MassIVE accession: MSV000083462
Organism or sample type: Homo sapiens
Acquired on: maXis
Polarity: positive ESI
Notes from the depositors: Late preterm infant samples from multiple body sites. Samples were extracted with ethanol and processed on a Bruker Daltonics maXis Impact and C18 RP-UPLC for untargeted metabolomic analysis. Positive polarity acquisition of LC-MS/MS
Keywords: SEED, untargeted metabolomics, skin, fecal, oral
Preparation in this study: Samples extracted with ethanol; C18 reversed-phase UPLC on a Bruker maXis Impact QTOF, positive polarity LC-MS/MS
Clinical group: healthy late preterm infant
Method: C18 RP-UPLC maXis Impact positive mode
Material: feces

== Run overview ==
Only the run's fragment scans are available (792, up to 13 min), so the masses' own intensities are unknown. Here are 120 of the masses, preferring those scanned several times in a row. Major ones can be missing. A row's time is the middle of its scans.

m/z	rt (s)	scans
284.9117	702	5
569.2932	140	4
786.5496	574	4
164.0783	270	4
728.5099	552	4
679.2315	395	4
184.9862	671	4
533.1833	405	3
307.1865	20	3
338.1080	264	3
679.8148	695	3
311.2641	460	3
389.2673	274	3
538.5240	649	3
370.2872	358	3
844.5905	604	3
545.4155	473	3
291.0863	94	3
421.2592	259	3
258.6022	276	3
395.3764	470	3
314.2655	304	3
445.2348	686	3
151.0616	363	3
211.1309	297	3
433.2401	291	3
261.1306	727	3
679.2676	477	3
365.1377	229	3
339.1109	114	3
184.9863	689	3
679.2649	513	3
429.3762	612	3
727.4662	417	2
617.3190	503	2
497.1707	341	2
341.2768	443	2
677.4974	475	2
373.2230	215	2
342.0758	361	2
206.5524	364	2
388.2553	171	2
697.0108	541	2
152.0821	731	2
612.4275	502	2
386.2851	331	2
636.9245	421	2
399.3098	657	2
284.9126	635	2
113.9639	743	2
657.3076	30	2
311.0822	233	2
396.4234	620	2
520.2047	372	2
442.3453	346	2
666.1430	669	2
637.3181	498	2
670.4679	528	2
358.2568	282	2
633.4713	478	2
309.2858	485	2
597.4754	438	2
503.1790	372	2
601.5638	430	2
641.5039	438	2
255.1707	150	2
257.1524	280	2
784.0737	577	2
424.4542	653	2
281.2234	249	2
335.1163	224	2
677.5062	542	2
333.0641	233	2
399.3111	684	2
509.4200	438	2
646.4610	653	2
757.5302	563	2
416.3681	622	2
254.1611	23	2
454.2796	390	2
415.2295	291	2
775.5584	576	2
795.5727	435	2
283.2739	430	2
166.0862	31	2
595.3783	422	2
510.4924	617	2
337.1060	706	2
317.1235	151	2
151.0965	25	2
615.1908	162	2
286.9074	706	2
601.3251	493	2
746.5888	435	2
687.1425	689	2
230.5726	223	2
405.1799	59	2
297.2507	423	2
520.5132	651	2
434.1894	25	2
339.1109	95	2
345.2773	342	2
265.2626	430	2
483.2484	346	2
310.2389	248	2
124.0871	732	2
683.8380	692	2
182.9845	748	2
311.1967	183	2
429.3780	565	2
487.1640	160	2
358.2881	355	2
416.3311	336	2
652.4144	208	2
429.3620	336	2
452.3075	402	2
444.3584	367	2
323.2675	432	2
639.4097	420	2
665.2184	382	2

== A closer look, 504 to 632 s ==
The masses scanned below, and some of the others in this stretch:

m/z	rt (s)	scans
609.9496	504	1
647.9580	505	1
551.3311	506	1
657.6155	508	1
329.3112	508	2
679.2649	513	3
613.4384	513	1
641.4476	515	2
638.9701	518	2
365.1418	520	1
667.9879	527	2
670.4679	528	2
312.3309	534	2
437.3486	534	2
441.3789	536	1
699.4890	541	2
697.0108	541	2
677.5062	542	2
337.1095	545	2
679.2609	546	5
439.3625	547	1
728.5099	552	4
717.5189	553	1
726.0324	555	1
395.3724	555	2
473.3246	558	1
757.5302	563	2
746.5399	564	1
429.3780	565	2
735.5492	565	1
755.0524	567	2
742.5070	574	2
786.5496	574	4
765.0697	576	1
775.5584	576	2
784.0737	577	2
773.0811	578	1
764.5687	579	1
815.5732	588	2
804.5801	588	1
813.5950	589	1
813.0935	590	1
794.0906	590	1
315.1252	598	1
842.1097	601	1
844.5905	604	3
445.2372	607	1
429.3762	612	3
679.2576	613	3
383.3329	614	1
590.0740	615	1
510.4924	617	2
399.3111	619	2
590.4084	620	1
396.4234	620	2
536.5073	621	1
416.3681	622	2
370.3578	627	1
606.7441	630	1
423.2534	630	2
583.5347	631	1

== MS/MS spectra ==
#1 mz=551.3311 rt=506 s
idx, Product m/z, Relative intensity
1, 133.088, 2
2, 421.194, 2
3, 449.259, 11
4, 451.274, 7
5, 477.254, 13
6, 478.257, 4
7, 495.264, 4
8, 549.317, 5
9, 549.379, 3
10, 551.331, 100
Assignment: Likely formula C33H43FN2O4 ([M+H]+, ion C33H44FN2O4+). A better scan would help confirm this.
Assigned peaks: m/z 551.331 C33H44FN2O4+ (precursor); m/z 495.264 C29H36FN2O4+ (C4H8 lost); m/z 477.254 C29H34FN2O3+ (C4H10O lost); m/z 421.194 C25H26FN2O3+
Possible structures for C33H43FN2O4 [M+H]+ (probability): Cc1nc2c(cc(C3CCC(C)(C)CC3)n2C)c(-c2cc(F)c3c(c2C)CCCO3)c1C(OC(C)(C)C)C(=O)O, p=27%; not listed, p=73%

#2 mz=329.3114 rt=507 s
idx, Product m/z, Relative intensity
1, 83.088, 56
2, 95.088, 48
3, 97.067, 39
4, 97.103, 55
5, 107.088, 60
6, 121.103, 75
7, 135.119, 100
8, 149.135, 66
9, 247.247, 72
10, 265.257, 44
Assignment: No confident match or formula.

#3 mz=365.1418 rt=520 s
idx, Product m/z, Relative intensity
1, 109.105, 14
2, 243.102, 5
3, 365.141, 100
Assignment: Tentative composition C22H21O5+. May be an in-source fragment.

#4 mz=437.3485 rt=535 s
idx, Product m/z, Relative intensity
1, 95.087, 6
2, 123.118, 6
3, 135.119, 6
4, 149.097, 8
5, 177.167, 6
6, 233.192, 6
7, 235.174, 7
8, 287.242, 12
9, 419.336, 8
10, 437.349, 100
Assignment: Precursor loses H2O to 419.336. By mass alone: 123.118 C9H15+, 95.087 C7H11+.

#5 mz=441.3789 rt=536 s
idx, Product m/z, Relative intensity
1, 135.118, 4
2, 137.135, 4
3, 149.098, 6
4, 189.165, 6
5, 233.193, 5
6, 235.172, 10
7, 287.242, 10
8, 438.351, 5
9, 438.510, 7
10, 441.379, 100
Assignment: The ion is C30H49O2+.

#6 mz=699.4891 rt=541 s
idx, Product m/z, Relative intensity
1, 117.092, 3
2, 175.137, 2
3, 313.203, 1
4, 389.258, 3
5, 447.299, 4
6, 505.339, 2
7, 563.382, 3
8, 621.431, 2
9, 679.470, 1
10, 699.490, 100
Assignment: Tentative composition C39H72O8P+. This ion alone may not settle the call.

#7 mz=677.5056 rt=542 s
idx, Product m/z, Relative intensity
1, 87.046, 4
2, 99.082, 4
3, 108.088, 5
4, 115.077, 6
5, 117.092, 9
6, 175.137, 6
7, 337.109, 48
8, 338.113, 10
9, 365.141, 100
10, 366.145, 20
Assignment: Tentative composition C37H70N2NaO7+. A better scan would help confirm this.

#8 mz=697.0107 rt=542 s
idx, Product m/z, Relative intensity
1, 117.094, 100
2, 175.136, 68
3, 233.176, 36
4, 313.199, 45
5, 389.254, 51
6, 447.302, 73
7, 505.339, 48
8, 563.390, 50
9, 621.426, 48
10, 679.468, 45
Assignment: Not annotated.

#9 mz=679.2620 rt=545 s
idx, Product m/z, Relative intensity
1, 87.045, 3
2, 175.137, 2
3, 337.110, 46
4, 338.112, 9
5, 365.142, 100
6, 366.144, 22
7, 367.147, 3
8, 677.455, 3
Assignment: Candidate ion formulas, none certain: C33H43O15+ 0.43.

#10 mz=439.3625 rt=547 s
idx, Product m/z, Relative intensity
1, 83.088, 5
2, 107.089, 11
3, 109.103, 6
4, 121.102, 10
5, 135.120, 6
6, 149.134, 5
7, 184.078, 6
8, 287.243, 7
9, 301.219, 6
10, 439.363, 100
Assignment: The ion is C30H47O2+. A better scan would help confirm this.

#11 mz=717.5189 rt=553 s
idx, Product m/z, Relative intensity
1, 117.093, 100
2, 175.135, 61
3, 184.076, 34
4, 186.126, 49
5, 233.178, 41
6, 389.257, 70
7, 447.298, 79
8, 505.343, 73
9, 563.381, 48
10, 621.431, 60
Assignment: By mass alone: 117.093 C6H13O2+.

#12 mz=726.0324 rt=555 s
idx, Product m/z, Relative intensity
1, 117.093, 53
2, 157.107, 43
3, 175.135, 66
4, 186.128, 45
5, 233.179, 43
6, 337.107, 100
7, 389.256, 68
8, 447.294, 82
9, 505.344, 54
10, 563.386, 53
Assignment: By mass alone: 117.093 C6H13O2+.

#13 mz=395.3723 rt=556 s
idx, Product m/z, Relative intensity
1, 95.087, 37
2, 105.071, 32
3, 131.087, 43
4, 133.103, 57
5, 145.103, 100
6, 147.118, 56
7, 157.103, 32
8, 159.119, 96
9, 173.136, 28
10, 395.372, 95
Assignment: Tentative composition C29H47+. Likely class: Steroids and steroid derivatives. A better scan would help confirm this.
Assigned peaks: m/z 395.372 C29H47+ (precursor); m/z 147.118 C11H15+; m/z 145.103 C11H13+; m/z 133.103 C10H13+; m/z 131.087 C10H11+; m/z 105.071 C8H9+; m/z 95.087 C7H11+
Possible structures (probability): Ikshusterol, CCC(CCC(C)C1CCC2C3C(O)C=C4CC(O)CCC4(C)C3CCC12C)C(C)C as [M+H-2H2O]+, p=15%; Stigmast-4-ene-3,6-diol, CCC(CCC(C)C1CCC2C3CC(O)C4=CC(O)CCC4(C)C3CCC12C)C(C)C as [M+H-2H2O]+, p=4%; CCC(CCC(C)C1CCC2C3C=CC4=CC=CCC4(C)C3CCC12C)C(C)C as [M+H]+, p=3%; not listed, p=78%

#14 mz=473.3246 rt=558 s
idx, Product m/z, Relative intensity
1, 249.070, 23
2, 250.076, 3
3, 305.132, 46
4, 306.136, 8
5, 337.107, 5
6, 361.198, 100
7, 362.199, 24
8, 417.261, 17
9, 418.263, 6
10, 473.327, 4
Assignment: Likely formula C29H45O3P ([M+H]+, ion C29H46O3P+). Much of the strong signal is not assigned to this ion.

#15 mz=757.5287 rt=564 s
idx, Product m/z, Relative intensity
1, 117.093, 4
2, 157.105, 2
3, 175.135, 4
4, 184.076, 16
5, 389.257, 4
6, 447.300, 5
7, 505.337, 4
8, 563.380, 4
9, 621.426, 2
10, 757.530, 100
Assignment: Tentative composition C42H75N2NaO6P+. This ion alone may not settle the call.
Assigned peaks: m/z 757.530 C42H75N2NaO6P+ (precursor); m/z 117.093 C6H13O2+

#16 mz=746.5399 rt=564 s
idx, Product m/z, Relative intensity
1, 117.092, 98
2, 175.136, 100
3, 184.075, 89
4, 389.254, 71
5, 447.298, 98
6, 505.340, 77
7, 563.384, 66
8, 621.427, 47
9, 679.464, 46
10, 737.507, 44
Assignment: Candidate ion formulas, none certain: C40H76NO11+ 0.24.

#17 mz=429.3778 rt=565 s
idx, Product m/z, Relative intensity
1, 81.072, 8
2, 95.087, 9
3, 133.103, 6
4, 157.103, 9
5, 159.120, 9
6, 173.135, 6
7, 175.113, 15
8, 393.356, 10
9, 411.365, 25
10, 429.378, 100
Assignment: [M+H]+ of C29H48O2; a weak lead is CCC(CCC(C)C1CCC2C3C(=O)C=C4CC(O)CCC4(C)C3CCC12C)C(C)C or something close to it. Likely class: Steroids and steroid derivatives.
Assigned peaks: m/z 429.378 C29H49O2+ (precursor); m/z 411.365 C29H47O+ (H2O lost); m/z 393.356 C29H45+ (2 H2O lost); m/z 175.113 C12H15O+; m/z 173.135 C13H17+; m/z 157.103 C12H13+; m/z 133.103 C10H13+; m/z 95.087 C7H11+; m/z 81.072 C6H9+
Possible structures for C29H48O2 [M+H]+ (probability): CCC(CCC(C)C1CCC2C3C(=O)C=C4CC(O)CCC4(C)C3CCC12C)C(C)C, p=24%; 6alpha-hydroxystigmast-4-en-3-one, CCC(CCC(C)C1CCC2C3CC(O)C4=CC(=O)CCC4(C)C3CCC12C)C(C)C, p=10%; CCC(CCC(C)C1CCC2C3C(C=O)=C4CC(O)CCC4(C)C3CCC12C)C(C)C, p=5%; not listed, p=61%

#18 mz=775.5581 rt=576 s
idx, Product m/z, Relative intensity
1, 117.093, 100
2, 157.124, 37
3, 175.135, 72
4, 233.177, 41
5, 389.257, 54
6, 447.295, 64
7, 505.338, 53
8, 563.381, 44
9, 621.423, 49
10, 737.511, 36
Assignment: By mass alone: 117.093 C6H13O2+.

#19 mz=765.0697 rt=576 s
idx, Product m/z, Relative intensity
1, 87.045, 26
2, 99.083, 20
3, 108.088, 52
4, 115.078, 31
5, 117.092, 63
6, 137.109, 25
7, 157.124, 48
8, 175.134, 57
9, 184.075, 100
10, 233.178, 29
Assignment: By mass alone: 137.109 C8H13N2+, 87.045 C4H7O2+.

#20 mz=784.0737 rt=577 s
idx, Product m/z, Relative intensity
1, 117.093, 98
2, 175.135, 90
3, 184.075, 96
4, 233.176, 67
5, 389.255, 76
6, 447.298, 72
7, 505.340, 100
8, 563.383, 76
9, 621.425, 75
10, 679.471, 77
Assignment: By mass alone: 117.093 C6H13O2+.

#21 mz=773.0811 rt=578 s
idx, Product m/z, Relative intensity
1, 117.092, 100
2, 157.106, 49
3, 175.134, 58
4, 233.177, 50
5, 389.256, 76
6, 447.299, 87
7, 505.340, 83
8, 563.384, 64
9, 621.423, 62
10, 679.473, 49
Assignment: Unassigned.

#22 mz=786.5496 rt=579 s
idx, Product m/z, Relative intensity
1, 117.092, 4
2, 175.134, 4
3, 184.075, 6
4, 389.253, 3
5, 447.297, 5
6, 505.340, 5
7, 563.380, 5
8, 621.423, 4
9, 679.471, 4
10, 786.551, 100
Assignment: Tentative composition C44H78NNaO7P+. This ion alone may not settle the call.
Assigned peaks: m/z 786.551 C44H78NNaO7P+ (precursor); m/z 175.134 C9H19O3+; m/z 117.092 C6H13O2+

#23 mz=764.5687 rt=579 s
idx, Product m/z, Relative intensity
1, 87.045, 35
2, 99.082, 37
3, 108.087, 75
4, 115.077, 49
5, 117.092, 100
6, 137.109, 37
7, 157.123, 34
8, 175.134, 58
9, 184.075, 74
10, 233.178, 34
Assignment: A weak lead: PC O-36:6, C44H78NO7P, [M+H]+. A better scan would help confirm this.
Assigned peaks: m/z 175.134 C9H19O3+; m/z 157.123 C9H17O2+; m/z 117.092 C6H13O2+; m/z 115.077 C6H11O2+; m/z 99.082 C6H11O+; m/z 87.045 C4H7O2+

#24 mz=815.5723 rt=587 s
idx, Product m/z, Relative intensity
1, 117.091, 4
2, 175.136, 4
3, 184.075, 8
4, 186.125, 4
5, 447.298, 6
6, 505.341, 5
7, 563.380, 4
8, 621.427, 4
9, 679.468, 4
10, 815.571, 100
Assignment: No annotation.

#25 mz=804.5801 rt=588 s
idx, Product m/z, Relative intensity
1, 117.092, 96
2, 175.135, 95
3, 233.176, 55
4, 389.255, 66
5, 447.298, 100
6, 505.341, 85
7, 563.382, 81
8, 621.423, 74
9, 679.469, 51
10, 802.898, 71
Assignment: Not annotated.

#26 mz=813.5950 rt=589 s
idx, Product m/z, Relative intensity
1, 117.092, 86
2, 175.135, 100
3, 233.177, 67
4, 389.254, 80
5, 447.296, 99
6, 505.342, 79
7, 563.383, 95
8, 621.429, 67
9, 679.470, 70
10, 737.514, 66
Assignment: Unassigned.

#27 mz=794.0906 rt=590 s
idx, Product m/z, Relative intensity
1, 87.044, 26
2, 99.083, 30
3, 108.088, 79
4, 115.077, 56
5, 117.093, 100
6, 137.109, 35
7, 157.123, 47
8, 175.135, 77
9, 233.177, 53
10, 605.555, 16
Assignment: By mass alone: 137.109 C8H13N2+, 117.093 C6H13O2+, 115.077 C6H11O2+, 87.044 C4H7O2+.

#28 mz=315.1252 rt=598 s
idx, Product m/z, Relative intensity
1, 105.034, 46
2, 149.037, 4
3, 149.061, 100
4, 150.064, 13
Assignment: [M+H]+ of C18H18O5; probably Diethylene glycol dibenzoate, O=C(OCCOCCOC(=O)c1ccccc1)c1ccccc1 or a near isomer.
Assigned peaks: m/z 149.061 C9H9O2+; m/z 105.034 C7H5O+
Possible structures for C18H18O5 [M+H]+ (probability): Diethylene glycol dibenzoate, O=C(OCCOCCOC(=O)c1ccccc1)c1ccccc1, p=45%; not listed, p=55%

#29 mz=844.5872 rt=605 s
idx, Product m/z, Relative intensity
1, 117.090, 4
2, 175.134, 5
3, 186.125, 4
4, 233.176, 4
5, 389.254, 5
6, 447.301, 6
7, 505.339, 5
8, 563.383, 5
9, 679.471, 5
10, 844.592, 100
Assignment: Not annotated.

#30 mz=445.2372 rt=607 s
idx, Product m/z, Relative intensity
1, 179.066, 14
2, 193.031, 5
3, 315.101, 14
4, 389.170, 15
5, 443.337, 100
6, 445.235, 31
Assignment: Tentative composition C20H39NaO7P+. A better scan would help confirm this. Much of the strong signal is not assigned to this ion.

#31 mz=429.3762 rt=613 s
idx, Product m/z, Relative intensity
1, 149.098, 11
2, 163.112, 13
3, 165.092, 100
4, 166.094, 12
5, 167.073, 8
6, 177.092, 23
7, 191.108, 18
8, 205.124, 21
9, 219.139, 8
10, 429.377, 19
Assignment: The ion is C29H49O2+. Likely class: Prenol lipids. A better scan would help confirm this.
Assigned peaks: m/z 429.377 C29H49O2+ (precursor); m/z 219.139 C14H19O2+; m/z 205.124 C13H17O2+; m/z 191.108 C12H15O2+; m/z 177.092 C11H13O2+; m/z 165.092 C10H13O2+; m/z 163.112 C11H15O+

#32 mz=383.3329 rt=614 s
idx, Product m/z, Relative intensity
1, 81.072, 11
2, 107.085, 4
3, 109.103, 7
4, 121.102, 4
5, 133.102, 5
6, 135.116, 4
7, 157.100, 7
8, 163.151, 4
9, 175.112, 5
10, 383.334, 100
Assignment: Likely formula C27H42O ([M+H]+, ion C27H43O+).

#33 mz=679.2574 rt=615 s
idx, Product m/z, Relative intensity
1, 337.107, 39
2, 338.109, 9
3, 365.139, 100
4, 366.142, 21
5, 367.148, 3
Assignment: Candidate ion formulas, none certain: C31H44NaO15+ 0.08.

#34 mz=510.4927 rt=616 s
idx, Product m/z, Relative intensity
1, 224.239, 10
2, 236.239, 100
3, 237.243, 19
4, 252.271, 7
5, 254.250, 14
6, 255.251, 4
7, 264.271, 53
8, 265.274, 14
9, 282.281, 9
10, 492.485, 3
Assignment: A weak lead: Cer 32:1;O2, C32H63NO3, [M+H]+.
Assigned peaks: m/z 282.281 C18H36NO+; m/z 264.271 C18H34N+; m/z 254.250 C16H32NO+; m/z 252.271 C17H34N+; m/z 236.239 C16H30N+; m/z 224.239 C15H30N+

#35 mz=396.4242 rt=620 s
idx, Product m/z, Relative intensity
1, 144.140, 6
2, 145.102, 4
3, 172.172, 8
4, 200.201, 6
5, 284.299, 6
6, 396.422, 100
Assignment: The ion is C26H54NO+. A better scan would help confirm this.

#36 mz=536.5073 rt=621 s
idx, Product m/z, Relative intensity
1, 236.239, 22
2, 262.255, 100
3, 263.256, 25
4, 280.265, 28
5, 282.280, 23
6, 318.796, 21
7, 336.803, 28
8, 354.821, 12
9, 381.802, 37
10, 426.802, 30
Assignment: Likely formula C34H65NO3 ([M+H]+, ion C34H66NO3+). Much of the strong signal is not assigned to this ion.

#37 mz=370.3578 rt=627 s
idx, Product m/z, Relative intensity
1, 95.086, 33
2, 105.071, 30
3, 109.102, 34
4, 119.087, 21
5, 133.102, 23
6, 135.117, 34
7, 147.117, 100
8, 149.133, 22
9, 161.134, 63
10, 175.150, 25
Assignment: Tentative composition C27H45+. The selected precursor is its M+1 isotope peak.

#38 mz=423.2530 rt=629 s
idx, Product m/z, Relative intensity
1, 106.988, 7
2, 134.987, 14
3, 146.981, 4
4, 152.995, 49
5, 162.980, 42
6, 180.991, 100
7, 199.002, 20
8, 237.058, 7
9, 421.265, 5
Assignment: Likely formula C20H39O7P ([M+H]+, ion C20H40O7P+). A better scan would help confirm this.
Assigned peaks: m/z 180.991 C4H6O6P+; m/z 162.980 C4H4O5P+; m/z 152.995 C3H6O5P+
Possible structures for C20H39O7P [M+H]+ (probability): dibutyl 2-dibutoxyphosphorylbutanedioate, CCCCOC(=O)CC(C(=O)OCCCC)P(=O)(OCCCC)OCCCC, p=26%; (1,4-dioctoxy-1,4-dioxobutan-2-yl)phosphonic acid, CCCCCCCCOC(=O)CC(C(=O)OCCCCCCCC)P(=O)(O)O, p=10%; not listed, p=64%

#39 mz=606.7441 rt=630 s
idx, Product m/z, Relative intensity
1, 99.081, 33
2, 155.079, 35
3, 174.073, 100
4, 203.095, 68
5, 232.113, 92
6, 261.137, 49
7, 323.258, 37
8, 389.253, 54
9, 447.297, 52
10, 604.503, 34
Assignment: Unassigned.

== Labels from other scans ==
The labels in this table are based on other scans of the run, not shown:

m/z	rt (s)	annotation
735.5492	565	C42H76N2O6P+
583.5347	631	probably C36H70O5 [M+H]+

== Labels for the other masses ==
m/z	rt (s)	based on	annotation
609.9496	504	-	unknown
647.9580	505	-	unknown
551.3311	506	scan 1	probably C33H43FN2O4 [M+H]+
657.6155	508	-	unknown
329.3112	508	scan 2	unknown
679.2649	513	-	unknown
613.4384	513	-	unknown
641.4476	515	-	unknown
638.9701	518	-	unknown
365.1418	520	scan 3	tentatively C22H21O5+
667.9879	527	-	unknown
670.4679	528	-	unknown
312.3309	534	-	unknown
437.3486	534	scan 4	unknown
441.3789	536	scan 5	probably C30H49O2+
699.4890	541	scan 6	tentatively C39H72O8P+
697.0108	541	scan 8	unknown
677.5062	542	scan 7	tentatively C37H70N2NaO7+
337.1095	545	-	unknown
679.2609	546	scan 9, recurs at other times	unknown (perhaps background, or a peak's tail)
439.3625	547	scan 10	probably C30H47O2+
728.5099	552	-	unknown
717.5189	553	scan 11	unknown
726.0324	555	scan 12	unknown
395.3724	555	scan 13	tentatively C29H47+
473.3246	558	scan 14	probably C29H45O3P [M+H]+ (the spectrum may be mixed)
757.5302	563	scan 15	tentatively C42H75N2NaO6P+
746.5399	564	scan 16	unknown
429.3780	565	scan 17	tentatively CCC(CCC(C)C1CCC2C3C(=O)C=C4CC(O)CCC4(C)C3CCC12C)C(C)C or an isomer, C29H48O2 [M+H]+
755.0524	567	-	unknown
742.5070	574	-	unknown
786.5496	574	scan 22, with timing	probably [M+Na]+ of the molecule that gives 764.5687 (tentatively PC O-36:6)
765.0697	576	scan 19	unknown
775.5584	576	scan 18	unknown
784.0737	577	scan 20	unknown
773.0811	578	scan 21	unknown
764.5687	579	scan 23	tentatively PC O-36:6, C44H78NO7P [M+H]+
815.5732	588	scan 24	unknown
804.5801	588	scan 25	unknown
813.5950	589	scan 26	unknown
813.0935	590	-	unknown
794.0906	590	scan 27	unknown
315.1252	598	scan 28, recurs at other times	likely Diethylene glycol dibenzoate or an isomer, C18H18O5 [M+H]+, usually a lab contaminant (perhaps background, or a peak's tail)
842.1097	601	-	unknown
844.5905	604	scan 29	unknown
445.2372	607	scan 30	tentatively C20H39NaO7P+ (the spectrum may be mixed)
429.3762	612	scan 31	probably C29H49O2+
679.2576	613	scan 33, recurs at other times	unknown (perhaps background, or a peak's tail)
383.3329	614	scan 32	probably C27H42O [M+H]+
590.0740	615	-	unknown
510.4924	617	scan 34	tentatively Cer 32:1;O2, C32H63NO3 [M+H]+
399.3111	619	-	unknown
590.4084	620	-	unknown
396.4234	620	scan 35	probably C26H54NO+
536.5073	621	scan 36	probably C34H65NO3 [M+H]+ (the spectrum may be mixed)
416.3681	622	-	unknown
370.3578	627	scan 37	perhaps an isotope peak of C27H45+
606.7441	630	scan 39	unknown
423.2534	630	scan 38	probably C20H39O7P [M+H]+

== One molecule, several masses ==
- At 579 s, 2 masses probably come from one molecule, tentatively PC O-36:6 (C44H78NO7P): 764.5687 [M+H]+ and 786.5496 [M+Na]+.